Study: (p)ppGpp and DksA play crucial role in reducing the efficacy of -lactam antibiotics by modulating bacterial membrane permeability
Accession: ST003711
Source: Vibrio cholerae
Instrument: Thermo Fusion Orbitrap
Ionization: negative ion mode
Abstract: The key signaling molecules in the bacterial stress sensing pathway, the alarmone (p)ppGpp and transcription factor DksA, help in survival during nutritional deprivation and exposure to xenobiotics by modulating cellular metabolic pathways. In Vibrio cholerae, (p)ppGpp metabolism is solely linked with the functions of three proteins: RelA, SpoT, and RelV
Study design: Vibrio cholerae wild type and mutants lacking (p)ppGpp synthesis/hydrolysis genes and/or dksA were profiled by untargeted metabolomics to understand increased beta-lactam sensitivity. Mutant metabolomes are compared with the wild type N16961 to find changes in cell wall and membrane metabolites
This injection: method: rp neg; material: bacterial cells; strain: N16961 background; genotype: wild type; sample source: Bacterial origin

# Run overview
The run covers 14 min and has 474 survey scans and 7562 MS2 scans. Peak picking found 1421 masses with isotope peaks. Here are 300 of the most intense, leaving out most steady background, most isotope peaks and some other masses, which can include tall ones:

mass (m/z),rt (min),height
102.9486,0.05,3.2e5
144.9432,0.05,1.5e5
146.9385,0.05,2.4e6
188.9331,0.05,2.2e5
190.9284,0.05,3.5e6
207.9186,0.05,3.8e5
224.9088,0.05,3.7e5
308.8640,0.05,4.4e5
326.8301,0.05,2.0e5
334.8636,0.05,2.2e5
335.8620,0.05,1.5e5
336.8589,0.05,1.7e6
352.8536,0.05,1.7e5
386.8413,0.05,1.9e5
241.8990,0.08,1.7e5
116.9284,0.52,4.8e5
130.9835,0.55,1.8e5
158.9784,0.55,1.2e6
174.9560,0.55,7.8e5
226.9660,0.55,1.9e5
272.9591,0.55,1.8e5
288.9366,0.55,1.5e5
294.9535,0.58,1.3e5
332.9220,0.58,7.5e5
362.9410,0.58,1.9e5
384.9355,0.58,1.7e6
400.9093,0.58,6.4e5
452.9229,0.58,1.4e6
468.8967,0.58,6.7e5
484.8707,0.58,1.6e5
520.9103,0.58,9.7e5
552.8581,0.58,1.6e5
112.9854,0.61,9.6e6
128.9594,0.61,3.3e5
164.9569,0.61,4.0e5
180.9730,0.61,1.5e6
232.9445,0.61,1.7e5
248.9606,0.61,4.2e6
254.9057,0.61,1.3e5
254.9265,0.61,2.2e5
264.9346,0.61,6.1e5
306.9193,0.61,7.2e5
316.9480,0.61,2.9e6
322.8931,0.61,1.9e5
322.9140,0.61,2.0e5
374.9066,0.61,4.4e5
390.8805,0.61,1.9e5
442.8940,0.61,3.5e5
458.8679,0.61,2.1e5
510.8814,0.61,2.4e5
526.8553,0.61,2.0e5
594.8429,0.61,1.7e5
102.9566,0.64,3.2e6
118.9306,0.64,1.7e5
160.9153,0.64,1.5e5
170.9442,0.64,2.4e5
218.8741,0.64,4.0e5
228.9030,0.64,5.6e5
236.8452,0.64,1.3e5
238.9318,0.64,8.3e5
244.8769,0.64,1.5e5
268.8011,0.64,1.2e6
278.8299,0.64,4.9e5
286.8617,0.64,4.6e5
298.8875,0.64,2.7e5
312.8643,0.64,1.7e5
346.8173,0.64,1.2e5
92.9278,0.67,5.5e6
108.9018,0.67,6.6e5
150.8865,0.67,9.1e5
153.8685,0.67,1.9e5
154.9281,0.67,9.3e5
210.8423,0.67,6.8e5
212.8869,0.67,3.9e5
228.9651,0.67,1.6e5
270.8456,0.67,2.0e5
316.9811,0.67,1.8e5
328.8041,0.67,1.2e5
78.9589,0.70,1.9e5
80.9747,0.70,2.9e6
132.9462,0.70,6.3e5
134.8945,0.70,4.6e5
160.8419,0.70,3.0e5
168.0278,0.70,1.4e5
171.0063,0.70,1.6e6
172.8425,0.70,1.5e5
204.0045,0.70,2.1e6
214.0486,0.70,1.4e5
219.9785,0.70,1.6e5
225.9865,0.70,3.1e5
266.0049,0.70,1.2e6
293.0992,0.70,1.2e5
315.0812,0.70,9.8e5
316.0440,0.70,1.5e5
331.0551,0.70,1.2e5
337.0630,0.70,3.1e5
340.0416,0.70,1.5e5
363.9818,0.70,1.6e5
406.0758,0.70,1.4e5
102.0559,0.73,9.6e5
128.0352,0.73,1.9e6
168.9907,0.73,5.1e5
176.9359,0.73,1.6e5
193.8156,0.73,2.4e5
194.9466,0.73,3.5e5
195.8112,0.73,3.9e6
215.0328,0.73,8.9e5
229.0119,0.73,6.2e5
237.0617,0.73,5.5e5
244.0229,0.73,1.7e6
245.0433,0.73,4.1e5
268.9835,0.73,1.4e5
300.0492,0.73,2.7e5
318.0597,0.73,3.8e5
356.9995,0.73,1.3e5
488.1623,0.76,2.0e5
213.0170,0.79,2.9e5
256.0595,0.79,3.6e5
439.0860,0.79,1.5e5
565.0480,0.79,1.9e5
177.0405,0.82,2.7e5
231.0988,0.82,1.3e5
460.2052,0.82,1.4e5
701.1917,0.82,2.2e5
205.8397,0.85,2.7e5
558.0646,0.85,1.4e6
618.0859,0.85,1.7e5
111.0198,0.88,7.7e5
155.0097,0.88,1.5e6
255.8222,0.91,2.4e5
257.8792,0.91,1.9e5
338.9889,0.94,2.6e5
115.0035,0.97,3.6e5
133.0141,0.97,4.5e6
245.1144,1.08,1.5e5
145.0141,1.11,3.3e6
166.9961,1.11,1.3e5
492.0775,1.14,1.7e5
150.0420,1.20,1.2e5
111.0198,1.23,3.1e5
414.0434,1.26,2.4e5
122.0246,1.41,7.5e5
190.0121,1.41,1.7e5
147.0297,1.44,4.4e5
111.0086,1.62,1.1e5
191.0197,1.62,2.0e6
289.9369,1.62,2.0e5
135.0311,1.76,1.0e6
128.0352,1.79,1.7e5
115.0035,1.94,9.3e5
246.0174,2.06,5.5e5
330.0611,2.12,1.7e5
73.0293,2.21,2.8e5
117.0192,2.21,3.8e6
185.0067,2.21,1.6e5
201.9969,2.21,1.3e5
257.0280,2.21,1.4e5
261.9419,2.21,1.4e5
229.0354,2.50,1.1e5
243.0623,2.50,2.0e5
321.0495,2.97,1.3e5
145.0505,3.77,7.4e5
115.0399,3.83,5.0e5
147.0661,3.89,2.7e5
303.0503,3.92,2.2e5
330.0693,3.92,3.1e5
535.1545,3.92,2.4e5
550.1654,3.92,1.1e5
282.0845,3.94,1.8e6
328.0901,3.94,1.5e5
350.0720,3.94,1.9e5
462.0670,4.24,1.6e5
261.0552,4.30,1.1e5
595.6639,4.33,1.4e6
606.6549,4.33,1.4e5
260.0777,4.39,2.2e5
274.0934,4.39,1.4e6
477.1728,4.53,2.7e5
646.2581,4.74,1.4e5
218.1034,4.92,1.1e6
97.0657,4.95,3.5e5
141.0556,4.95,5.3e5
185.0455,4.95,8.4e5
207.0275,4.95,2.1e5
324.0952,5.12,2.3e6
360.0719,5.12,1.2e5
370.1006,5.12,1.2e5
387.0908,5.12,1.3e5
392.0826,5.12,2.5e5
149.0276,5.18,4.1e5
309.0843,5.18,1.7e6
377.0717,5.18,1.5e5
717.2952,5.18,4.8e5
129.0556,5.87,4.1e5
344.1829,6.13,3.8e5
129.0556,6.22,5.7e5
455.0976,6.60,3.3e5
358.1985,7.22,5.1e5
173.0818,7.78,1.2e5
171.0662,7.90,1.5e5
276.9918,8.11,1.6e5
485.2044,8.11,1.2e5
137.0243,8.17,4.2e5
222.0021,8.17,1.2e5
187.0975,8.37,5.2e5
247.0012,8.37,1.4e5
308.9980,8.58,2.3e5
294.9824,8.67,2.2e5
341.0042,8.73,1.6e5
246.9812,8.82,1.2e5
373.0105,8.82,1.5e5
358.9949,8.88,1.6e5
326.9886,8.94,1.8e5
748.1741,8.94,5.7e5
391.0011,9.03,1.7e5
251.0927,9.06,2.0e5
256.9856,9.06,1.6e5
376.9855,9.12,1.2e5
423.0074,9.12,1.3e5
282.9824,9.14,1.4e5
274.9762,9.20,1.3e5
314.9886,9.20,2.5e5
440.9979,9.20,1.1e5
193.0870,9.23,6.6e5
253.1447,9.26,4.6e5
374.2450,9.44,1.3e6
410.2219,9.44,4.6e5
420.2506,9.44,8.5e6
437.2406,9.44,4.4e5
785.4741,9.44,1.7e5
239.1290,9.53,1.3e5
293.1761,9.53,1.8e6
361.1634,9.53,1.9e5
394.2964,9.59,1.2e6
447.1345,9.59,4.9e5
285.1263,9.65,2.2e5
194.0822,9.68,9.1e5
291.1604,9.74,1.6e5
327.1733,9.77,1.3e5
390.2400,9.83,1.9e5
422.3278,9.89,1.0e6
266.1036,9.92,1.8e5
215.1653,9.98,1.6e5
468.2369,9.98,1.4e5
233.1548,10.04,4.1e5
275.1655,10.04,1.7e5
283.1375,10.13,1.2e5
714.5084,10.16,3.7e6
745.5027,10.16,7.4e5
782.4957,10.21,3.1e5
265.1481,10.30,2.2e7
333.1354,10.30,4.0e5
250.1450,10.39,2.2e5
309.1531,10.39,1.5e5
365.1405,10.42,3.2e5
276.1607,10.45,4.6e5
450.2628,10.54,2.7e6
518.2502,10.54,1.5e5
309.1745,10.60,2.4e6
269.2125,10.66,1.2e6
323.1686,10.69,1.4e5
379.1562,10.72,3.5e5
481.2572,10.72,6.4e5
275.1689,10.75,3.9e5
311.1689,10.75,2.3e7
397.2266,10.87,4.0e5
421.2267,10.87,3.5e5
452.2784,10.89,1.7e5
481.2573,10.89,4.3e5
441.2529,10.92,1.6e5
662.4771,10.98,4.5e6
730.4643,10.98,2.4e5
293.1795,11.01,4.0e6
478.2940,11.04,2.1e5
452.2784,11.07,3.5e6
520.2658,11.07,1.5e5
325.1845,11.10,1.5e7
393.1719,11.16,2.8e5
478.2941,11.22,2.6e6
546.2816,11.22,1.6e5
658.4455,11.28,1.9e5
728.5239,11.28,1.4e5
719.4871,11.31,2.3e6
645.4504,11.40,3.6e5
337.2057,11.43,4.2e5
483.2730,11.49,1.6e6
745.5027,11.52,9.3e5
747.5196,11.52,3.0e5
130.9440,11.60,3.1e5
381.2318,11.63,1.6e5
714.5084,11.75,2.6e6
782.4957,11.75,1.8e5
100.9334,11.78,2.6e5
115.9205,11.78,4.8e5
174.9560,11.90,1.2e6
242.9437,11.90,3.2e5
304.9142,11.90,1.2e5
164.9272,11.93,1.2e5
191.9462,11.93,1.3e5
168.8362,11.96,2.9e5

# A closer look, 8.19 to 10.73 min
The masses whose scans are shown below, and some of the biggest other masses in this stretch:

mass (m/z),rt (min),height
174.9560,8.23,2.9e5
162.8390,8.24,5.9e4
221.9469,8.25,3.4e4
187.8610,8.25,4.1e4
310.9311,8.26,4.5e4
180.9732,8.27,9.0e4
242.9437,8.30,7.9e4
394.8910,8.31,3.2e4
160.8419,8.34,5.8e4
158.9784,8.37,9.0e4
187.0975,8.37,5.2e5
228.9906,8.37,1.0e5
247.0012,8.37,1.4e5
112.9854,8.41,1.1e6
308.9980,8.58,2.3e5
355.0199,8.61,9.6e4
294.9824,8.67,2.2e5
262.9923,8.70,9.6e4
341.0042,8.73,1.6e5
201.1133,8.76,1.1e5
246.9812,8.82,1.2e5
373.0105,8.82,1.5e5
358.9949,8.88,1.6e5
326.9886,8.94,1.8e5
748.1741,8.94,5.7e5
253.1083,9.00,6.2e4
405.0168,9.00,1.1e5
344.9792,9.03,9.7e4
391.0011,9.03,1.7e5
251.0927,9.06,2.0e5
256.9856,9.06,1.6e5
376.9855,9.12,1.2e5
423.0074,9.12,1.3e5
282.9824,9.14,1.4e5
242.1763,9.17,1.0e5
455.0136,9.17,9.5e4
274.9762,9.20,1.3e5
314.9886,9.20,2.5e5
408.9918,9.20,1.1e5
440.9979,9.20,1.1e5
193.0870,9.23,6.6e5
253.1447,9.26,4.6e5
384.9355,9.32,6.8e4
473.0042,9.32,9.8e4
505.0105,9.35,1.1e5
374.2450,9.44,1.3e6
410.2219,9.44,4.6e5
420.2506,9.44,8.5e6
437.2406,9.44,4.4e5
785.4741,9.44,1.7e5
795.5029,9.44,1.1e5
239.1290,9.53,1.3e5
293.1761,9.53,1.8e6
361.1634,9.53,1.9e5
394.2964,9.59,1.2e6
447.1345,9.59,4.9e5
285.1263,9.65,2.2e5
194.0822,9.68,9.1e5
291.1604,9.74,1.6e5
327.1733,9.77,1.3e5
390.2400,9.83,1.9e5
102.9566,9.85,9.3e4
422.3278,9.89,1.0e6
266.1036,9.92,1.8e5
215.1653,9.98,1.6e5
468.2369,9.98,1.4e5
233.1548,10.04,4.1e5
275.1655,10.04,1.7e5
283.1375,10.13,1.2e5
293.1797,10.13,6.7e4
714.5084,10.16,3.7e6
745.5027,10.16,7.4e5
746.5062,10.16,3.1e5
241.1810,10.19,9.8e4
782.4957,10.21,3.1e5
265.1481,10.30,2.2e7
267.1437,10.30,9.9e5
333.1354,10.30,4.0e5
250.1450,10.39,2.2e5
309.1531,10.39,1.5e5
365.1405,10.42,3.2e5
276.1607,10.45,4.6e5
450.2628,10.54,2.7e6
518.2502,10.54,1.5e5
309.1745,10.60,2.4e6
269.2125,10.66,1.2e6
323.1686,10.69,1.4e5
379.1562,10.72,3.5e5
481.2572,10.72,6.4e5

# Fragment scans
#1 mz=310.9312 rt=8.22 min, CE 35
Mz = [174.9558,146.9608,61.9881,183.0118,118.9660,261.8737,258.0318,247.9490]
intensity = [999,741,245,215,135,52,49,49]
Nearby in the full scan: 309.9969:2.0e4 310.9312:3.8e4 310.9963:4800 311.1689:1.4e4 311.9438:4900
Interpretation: Reads as inorganic or metal-containing ion. Estimated probability 0.80.

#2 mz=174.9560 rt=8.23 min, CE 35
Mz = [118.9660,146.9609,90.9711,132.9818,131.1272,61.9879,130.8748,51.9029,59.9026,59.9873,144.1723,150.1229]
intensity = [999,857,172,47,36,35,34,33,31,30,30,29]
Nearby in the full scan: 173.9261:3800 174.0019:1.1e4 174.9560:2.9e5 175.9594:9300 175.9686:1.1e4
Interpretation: Reads as calcium adduct ion (CaC3H3O6-). Estimated probability 0.89.

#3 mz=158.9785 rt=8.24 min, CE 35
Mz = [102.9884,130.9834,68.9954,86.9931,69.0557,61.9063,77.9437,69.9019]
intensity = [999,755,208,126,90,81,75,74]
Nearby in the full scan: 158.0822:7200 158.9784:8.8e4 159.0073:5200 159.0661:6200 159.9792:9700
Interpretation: Reads as magnesium adduct ion (MgC3H3O6-). Estimated probability 0.86.

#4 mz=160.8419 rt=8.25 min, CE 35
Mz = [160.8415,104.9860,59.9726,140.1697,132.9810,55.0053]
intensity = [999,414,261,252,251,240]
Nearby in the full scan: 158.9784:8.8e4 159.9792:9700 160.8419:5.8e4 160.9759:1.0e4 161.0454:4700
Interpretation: Reads as inorganic or metal-containing ion. This scan alone may not settle the call. Estimated probability 0.78.

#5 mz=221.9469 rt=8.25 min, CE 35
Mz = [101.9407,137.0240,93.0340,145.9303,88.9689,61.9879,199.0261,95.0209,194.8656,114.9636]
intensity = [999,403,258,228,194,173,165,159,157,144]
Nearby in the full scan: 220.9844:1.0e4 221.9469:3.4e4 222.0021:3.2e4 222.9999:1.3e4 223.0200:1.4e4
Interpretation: Reads as metal adduct ion. Estimated probability 0.56. The spectrum may be mixed.

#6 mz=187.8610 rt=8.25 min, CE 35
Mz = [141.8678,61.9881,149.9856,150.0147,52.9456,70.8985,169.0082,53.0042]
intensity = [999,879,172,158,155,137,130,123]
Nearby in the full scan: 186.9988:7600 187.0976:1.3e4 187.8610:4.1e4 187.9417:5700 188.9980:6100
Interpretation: Reads as inorganic or metal-containing ion. This scan alone may not settle the call. Estimated probability 0.78.

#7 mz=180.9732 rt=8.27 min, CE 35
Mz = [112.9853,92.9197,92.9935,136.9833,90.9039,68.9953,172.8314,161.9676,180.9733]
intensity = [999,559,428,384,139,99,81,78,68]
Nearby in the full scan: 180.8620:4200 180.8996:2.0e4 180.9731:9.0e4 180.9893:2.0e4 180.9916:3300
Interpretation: [M-H+HCOONa]- of C2HF3O2; best candidate, uncertain: Trifluoroacetic acid, O=C(O)C(F)(F)F. This ion alone may not settle the call. Estimated probability 0.67.
Fragment ions:
68.9953 CF3- (C2HNaO4 lost)
112.9853 C2F3O2- (CHNaO2 lost)
136.9833 C2HF3NaO2- (CO2 lost)
180.9733 C3HF3NaO4- precursor

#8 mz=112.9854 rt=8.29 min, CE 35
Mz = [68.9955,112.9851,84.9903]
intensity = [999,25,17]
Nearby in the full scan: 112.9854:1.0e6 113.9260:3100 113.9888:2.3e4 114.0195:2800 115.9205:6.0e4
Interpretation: [M-H]- of C2HF3O2, probably Trifluoroacetic acid, O=C(O)C(F)(F)F. Estimated probability 0.81. Class: Carboxylic acids and derivatives.
Fragment ions:
68.9955 CF3- (CO2 lost)
112.9851 C2F3O2- precursor
Possible structures for C2HF3O2 [M-H]- (probability):
Trifluoroacetic acid, O=C(O)C(F)(F)F (0.81)
none of these (0.19)

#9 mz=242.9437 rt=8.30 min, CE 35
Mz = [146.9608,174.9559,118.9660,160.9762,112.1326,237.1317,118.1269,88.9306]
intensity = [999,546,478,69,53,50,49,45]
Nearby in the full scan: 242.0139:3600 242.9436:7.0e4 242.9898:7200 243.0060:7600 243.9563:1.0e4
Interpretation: Reads as inorganic or metal-containing ion. Estimated probability 0.80.

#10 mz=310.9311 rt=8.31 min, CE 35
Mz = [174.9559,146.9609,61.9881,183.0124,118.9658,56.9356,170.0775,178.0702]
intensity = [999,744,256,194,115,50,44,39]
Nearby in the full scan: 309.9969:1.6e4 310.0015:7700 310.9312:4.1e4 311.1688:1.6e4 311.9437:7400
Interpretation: Reads as inorganic or metal-containing ion. Estimated probability 0.80.

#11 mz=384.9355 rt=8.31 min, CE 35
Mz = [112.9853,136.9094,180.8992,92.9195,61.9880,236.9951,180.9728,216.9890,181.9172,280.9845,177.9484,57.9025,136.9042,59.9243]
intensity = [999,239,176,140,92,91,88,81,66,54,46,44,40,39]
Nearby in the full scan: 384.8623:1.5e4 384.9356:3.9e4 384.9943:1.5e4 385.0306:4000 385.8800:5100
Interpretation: Reads as inorganic or metal-containing ion. Estimated probability 0.80.

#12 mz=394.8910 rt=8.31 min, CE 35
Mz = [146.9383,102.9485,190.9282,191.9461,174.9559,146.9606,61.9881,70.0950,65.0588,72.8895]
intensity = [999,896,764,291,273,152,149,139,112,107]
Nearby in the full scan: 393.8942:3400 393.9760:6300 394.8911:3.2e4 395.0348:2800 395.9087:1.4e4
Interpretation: Reads as inorganic or metal-containing ion. Estimated probability 0.80.

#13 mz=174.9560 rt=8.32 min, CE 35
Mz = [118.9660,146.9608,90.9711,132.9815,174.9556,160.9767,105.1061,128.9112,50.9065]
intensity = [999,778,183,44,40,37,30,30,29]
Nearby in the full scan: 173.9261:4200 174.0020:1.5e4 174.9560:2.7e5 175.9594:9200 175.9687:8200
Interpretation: Reads as calcium adduct ion (CaC3H3O6-). Estimated probability 0.89.

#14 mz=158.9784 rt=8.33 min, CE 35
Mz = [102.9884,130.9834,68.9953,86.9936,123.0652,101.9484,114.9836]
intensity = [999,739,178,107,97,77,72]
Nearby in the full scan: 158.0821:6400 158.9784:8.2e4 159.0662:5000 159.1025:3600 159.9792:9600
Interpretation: Reads as magnesium adduct ion (MgC3H3O6-). Estimated probability 0.86.

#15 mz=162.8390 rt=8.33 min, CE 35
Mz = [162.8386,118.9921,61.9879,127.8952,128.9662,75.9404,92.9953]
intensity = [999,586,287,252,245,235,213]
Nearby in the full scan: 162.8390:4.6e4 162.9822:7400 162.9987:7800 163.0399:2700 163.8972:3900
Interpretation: Reads as inorganic or metal-containing ion. Estimated probability 0.65.

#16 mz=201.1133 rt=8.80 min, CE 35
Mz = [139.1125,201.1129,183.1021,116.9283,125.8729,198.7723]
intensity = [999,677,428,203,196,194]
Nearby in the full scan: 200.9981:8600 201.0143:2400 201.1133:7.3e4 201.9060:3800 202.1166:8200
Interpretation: C10H17O4-; most likely C10H18O4 as [M-H]-. No structure assigned. Estimated probability 0.97. Class: Fatty Acyls.
Fragment ions:
139.1125 C9H15O- (CH2O3 lost)
183.1021 C10H15O3- (H2O lost)
201.1129 C10H17O4- precursor

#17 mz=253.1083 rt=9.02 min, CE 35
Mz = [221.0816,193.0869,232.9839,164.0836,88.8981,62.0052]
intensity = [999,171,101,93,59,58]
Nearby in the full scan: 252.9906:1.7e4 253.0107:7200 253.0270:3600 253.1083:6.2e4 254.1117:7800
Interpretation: Ion formula C13H17O5-; adduct and structure open. Estimated probability 0.99.
Fragment ions:
193.0869 C11H13O3- (C2H4O2 lost)
221.0816 C12H13O4- (CH4O lost)

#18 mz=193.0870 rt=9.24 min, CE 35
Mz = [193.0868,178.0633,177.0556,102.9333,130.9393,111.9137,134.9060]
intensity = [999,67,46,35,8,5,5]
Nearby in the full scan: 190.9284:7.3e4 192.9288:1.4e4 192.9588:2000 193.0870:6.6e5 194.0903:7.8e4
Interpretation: C11H13O3-; most likely C11H14O3 as [M-H]-. No structure assigned. Estimated probability 0.97.
Fragment ions:
177.0556 C10H9O3- (CH4 lost)
178.0633 C10H10O3-•
193.0868 C11H13O3- precursor

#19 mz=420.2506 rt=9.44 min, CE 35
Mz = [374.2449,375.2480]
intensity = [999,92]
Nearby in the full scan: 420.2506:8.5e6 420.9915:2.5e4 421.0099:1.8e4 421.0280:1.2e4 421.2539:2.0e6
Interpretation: Ion formula C22H34N3O5-; adduct and structure open. Estimated probability 0.96. Class: Benzene and substituted derivatives.
Fragment ions:
374.2449 C21H32N3O3- (CH2O2 lost)

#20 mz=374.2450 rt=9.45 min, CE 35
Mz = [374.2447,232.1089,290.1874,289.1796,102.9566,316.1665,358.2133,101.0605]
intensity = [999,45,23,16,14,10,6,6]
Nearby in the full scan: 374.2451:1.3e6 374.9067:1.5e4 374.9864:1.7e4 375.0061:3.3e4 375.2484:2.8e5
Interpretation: Comes out with scan 19, and together they fit one molecule, C21H33N3O3, as [M+HCOO]- there and [M-H]- here. The ion is then C21H32N3O3-.
Fragment ions:
101.0605 C5H9O2-
232.1089 C12H14N3O2- (C9H18O lost)
289.1796 C16H23N3O2-•
290.1874 C16H24N3O2- (C5H8O lost)
316.1665 C17H22N3O3- (C4H10 lost)
358.2133 C20H28N3O3- (CH4 lost)
374.2447 C21H32N3O3- precursor

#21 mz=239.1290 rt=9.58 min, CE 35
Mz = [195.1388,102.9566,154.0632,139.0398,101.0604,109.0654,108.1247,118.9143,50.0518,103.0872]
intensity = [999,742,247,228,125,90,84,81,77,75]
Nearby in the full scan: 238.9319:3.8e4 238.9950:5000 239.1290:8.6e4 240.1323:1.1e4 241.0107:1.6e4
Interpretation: Ion formula C13H19O4-; adduct and structure open. Estimated probability 0.96.
Fragment ions:
101.0604 C5H9O2- (C8H10O2 lost)
109.0654 C7H9O- (C6H10O3 lost)
139.0398 C7H7O3- (C6H12O lost)
154.0632 C8H10O3-•
195.1388 C12H19O2- (CO2 lost)
Possible structures for C13H20O4 [M-H]- (probability):
CC(C)CC(=O)C1=C(O)C(CC(C)C)OC1=O (0.10)
none of these (0.90)

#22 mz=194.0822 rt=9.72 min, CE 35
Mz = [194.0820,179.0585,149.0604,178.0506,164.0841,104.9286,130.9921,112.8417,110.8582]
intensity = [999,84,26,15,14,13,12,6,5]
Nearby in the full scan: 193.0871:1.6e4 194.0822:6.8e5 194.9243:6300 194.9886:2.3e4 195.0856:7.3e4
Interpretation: C10H12NO3-; most likely C10H13NO3 as [M-H]-. No structure assigned. Estimated probability 1.00.
Fragment ions:
149.0604 C9H9O2- (CH3NO lost)
178.0506 C9H8NO3- (CH4 lost)
179.0585 C9H9NO3-•
194.0820 C10H12NO3- precursor
Possible structures for C10H13NO3 [M-H]- (probability):
2-tert-butyl-4-nitrophenol, CC(C)(C)c1cc([N+](=O)[O-])ccc1O (0.15)
none of these (0.85)

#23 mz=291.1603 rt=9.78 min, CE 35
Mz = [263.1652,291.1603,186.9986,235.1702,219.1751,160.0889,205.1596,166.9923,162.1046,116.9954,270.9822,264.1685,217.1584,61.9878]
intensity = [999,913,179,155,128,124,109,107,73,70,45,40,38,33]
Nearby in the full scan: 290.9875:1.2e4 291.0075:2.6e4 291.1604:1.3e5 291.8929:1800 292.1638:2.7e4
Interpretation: C17H23O4-; most likely C17H24O4 as [M-H]-. No structure assigned. Estimated probability 0.98.
Fragment ions:
160.0889 C11H12O-•
205.1596 C14H21O- (C3H2O3 lost)
219.1751 C15H23O- (C2O3 lost)
235.1702 C15H23O2- (C2O2 lost)
263.1652 C16H23O3- (CO lost)
291.1603 C17H23O4- precursor
Possible structures for C17H24O4 [M-H]- (probability):
3-(3,5-ditert-butyl-4-hydroxyphenyl)-2-oxopropanoic acid, CC(C)(C)c1cc(CC(=O)C(=O)O)cc(C(C)(C)C)c1O (0.15)
none of these (0.85)

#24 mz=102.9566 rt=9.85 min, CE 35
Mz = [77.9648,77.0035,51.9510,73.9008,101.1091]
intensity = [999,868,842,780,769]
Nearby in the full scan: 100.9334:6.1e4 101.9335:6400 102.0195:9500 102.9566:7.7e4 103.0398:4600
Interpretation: Reads as inorganic or metal-containing ion. Estimated probability 0.65.

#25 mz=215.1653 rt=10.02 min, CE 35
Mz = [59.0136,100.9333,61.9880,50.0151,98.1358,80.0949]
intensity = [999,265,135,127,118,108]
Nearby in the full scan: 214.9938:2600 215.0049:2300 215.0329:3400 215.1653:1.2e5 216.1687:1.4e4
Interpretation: Ion formula C12H23O3-; adduct and structure open. Estimated probability 1.00.
Fragment ions:
59.0136 C2H3O2- (C10H20O lost)

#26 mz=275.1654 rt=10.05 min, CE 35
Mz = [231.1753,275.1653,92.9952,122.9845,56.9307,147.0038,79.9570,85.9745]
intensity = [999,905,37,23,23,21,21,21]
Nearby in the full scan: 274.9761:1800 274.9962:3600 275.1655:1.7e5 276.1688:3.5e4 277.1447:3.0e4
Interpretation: C17H23O3-; most likely C17H24O3 as [M-H]-. No structure assigned. Estimated probability 0.90.
Fragment ions:
231.1753 C16H23O- (CO2 lost)
275.1653 C17H23O3- precursor
Possible structures for C17H24O3 [M-H]- (probability):
3,5-Di-tert-butyl-4-hydroxycinnamic acid, (E)-, CC(C)(C)c1cc(C=CC(=O)O)cc(C(C)(C)C)c1O (0.13)
none of these (0.87)

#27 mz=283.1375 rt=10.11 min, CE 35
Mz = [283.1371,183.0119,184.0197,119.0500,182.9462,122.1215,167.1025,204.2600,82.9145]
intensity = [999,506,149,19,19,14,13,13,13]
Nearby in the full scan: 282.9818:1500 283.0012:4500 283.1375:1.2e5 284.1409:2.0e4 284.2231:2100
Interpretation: C15H23O3S-; most likely C15H24O3S as [M-H]-. No structure assigned. Estimated probability 0.87.
Fragment ions:
183.0119 C8H7O3S- (C7H16 lost)
184.0197 C8H8O3S-•
283.1371 C15H23O3S- precursor

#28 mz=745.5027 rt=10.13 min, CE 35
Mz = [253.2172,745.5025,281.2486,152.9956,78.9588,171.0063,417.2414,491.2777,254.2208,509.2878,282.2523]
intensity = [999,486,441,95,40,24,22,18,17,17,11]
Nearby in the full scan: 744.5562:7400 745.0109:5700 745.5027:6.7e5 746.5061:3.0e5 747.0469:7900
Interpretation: PG 16:1_18:1, C40H75O10P, [M-H]-; phosphatidylglycerol (or its isomer BMP) by its class-specific fragments.
Fragment ions:
78.9588 O3P-
152.9956 C3H6O5P-
253.2172 C16H29O2-
281.2486 C18H33O2-
745.5025 C40H74O10P- precursor

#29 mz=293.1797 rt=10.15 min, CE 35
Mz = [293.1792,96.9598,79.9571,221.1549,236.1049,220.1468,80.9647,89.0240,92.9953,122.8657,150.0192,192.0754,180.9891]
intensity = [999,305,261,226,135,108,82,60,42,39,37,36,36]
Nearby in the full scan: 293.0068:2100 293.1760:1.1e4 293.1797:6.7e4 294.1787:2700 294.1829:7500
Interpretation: C14H29O4S-; most likely C14H30O4S as [M-H]-. No structure assigned. Estimated probability 0.99.
Fragment ions:
80.9647 HO3S-
89.0240 C3H5O3-
96.9598 HO4S- (C14H28 lost)
221.1549 C14H21O2-
293.1792 C14H29O4S- precursor

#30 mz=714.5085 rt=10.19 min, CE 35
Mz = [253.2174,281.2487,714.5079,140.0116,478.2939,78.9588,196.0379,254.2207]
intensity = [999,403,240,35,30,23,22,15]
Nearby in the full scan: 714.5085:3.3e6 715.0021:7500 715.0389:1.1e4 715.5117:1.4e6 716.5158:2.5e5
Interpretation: The fragments point to phosphatidylethanolamine: PE 16:1_18:1, C39H74NO8P, [M-H]-.
Fragment ions:
253.2174 C16H29O2-
281.2487 C18H33O2-
714.5079 C39H73NO8P- precursor

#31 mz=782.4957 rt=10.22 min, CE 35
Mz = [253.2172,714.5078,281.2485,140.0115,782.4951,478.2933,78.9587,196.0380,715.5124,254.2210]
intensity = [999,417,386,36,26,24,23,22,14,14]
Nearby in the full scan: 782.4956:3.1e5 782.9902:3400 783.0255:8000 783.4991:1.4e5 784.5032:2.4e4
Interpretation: Elutes with scan 30, and the two masses fit one molecule, C39H74NO8P, as [M-H]- there and [M-H+HCOONa]- here. Lipid PE 34:2 (C39H74NO8P, [M-H+HCOONa]-); chains and positions are not fixed. This ion alone may not settle the call. Estimated probability 0.90.
Fragment ions:
253.2172 C16H29O2-
281.2485 C18H33O2-
714.5078 C39H73NO8P- (CHNaO2 lost)
782.4951 C40H74NNaO10P- precursor

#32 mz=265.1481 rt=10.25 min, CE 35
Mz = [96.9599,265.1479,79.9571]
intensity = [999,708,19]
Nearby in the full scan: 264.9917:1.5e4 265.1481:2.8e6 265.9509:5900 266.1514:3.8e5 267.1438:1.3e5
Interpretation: Dodecyl sulfate, CCCCCCCCCCCCOS(=O)(=O)O or a close isomer (C12H26O4S, [M-H]-). Estimated probability 0.91. Class: Organic sulfuric acids and derivatives.
Fragment ions:
96.9599 HO4S- (C12H24 lost)
265.1479 C12H25O4S- precursor

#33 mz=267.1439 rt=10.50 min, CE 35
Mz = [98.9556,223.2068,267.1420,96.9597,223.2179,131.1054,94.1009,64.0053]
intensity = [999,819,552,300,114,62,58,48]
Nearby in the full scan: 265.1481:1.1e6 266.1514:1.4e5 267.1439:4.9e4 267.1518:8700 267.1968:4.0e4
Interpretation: Likely 1-fluorosulfonyloxydodecane, CCCCCCCCCCCCOS(=O)(=O)F or a close isomer (C12H25FO3S, [M-H]-). The spectrum may be mixed.

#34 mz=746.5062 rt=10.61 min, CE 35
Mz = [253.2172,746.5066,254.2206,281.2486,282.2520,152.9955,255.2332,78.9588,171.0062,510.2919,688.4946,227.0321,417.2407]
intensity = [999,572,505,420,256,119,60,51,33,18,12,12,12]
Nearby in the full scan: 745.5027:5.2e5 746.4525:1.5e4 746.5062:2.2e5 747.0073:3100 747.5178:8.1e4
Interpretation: Ion formula probably C40H74O10P-.

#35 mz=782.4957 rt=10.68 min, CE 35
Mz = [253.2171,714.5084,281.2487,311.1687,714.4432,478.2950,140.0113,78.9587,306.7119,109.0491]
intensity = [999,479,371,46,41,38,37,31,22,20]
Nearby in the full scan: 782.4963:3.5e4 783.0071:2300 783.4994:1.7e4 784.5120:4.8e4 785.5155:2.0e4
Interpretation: This mass peaks at the same time as that of scan 30, and the two masses fit one molecule, C39H74NO8P, as [M-H]- there and [M-H+HCOONa]- here. So this ion is probably C40H74NNaO10P-.
Fragment ions:
253.2171 C16H29O2-
281.2487 C18H33O2-
714.5084 C39H73NO8P- (CHNaO2 lost)

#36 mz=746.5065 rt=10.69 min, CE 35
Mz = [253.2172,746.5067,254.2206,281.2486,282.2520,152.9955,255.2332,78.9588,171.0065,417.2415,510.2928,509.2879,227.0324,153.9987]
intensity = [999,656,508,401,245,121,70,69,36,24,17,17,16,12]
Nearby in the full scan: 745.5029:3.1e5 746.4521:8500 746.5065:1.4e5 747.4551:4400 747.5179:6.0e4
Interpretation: Ion formula probably C40H74O10P-.

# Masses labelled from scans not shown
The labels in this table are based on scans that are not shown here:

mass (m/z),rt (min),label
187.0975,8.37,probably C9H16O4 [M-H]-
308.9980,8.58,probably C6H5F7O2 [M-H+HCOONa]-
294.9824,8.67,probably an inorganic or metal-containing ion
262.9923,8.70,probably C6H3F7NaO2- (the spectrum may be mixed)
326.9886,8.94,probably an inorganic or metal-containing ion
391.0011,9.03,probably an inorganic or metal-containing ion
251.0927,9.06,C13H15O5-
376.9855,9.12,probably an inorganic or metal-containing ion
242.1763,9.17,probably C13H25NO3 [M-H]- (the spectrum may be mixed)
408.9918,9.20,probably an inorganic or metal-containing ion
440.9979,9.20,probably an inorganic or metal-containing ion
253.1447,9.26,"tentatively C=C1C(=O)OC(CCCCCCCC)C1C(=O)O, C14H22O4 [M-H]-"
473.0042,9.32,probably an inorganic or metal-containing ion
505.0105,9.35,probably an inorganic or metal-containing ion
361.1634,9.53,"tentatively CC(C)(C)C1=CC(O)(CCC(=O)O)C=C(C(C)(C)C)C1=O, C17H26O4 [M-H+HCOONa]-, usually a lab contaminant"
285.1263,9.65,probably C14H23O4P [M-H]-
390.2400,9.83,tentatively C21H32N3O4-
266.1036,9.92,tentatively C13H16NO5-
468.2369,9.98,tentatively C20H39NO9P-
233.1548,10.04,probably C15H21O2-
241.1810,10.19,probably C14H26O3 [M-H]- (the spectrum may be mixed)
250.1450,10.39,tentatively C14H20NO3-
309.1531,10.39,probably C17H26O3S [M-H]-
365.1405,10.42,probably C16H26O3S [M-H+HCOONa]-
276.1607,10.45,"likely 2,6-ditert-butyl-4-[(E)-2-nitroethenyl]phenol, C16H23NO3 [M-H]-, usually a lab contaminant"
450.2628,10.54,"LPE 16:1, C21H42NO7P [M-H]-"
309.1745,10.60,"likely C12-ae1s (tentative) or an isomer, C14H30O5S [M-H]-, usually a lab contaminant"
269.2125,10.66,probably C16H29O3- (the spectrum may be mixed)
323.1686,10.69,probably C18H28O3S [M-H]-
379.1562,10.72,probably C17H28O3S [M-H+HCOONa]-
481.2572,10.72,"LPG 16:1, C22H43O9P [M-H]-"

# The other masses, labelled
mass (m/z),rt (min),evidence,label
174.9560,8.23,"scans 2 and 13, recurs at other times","probably a calcium adduct ion (perhaps background, or a peak's tail)"
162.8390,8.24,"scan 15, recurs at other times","probably an inorganic or metal-containing ion (perhaps background, or a peak's tail)"
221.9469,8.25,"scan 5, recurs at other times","probably a metal adduct ion (perhaps background, or a peak's tail)"
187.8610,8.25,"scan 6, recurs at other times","probably an inorganic or metal-containing ion (perhaps background, or a peak's tail)"
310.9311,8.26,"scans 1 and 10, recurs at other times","probably an inorganic or metal-containing ion (perhaps background, or a peak's tail)"
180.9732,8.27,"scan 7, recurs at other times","tentatively Trifluoroacetic acid, C2HF3O2 [M-H+HCOONa]-, usually a lab contaminant (perhaps background, or a peak's tail)"
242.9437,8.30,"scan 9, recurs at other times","probably an inorganic or metal-containing ion (perhaps background, or a peak's tail)"
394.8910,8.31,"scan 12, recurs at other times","probably an inorganic or metal-containing ion (perhaps background, or a peak's tail)"
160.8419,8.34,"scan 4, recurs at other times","probably an inorganic or metal-containing ion (perhaps background, or a peak's tail)"
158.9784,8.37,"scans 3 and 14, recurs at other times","probably a magnesium adduct ion (perhaps background, or a peak's tail)"
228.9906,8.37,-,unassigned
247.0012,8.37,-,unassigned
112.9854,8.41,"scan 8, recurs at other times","likely Trifluoroacetic acid, C2HF3O2 [M-H]-, usually a lab contaminant (perhaps background, or a peak's tail)"
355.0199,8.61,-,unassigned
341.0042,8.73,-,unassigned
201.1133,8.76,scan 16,probably C10H18O4 [M-H]-
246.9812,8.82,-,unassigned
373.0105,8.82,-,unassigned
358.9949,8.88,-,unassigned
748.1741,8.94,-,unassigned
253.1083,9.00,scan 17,C13H17O5-
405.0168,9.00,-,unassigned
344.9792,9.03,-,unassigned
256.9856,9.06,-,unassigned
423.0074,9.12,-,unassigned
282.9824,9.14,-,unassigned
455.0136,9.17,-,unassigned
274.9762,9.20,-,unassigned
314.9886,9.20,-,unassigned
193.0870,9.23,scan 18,probably C11H14O3 [M-H]-
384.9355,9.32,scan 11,probably an inorganic or metal-containing ion
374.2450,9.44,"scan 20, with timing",probably [M-H]- of the molecule that gives 420.2506 (C21H33N3O3)
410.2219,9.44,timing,probably [M+Cl]- of the molecule that gives 420.2506 (C21H33N3O3)
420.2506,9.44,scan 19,"C22H34N3O5-, which with 374.2450, 410.2219 and 437.2406 fits [M+HCOO]- of C21H33N3O3"
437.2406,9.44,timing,probably [M+NO3]- of the molecule that gives 420.2506 (C21H33N3O3)
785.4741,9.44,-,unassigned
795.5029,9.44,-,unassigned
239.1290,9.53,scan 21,C13H19O4-
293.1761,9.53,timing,"probably [M-H]- of the molecule that gives 361.1634 (tentatively CC(C)(C)C1=CC(O)(CCC(=O)O)C=C(C(C)(C)C)C1=O), usually a lab contaminant"
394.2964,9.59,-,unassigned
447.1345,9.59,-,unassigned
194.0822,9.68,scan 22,probably C10H13NO3 [M-H]-
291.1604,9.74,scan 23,probably C17H24O4 [M-H]-
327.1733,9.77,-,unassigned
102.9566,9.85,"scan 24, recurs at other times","probably an inorganic or metal-containing ion (perhaps background, or a peak's tail)"
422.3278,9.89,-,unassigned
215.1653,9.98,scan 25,C12H23O3-
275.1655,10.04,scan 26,probably C17H24O3 [M-H]-
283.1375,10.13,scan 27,probably C15H24O3S [M-H]-
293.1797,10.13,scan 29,probably C14H30O4S [M-H]-
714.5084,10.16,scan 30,"PE 16:1_18:1, C39H74NO8P [M-H]-"
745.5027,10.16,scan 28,"PG 16:1_18:1 or its isomer BMP, C40H75O10P [M-H]-"
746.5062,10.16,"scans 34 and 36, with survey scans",probably an isotope peak of 745.5027
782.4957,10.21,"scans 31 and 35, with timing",probably [M-H+HCOONa]- of the molecule that gives 714.5084 (PE 16:1_18:1)
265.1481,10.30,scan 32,"Dodecyl sulfate or an isomer, C12H26O4S [M-H]-, usually a lab contaminant"
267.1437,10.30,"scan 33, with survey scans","probably an isotope peak of 265.1481, and not the ion that its scan alone suggests"
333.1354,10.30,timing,"probably [M-H+HCOONa]- of the molecule that gives 265.1481 (Dodecyl sulfate or an isomer), usually a lab contaminant"
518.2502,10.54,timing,probably [M-H+HCOONa]- of the molecule that gives 450.2628 (LPE 16:1)

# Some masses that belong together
- At 9.44 min, 4 masses probably come from one molecule, C21H33N3O3: 420.2506 [M+HCOO]-, 374.2450 [M-H]-, 410.2219 [M+Cl]- and 437.2406 [M+NO3]-.
- At 9.53 min, 2 masses probably come from one molecule, tentatively CC(C)(C)C1=CC(O)(CCC(=O)O)C=C(C(C)(C)C)C1=O (C17H26O4), usually a lab contaminant: 361.1634 [M-H+HCOONa]- and 293.1761 [M-H]-.
- At 10.16 min, 2 masses probably come from one molecule, PE 16:1_18:1 (C39H74NO8P): 714.5084 [M-H]- and 782.4957 [M-H+HCOONa]-.
- At 10.30 min, 2 masses probably come from one molecule, Dodecyl sulfate or an isomer (C12H26O4S), usually a lab contaminant: 265.1481 [M-H]- and 333.1354 [M-H+HCOONa]-.
- At 10.54 min, 2 masses probably come from one molecule, LPE 16:1 (C21H42NO7P): 450.2628 [M-H]- and 518.2502 [M-H+HCOONa]-.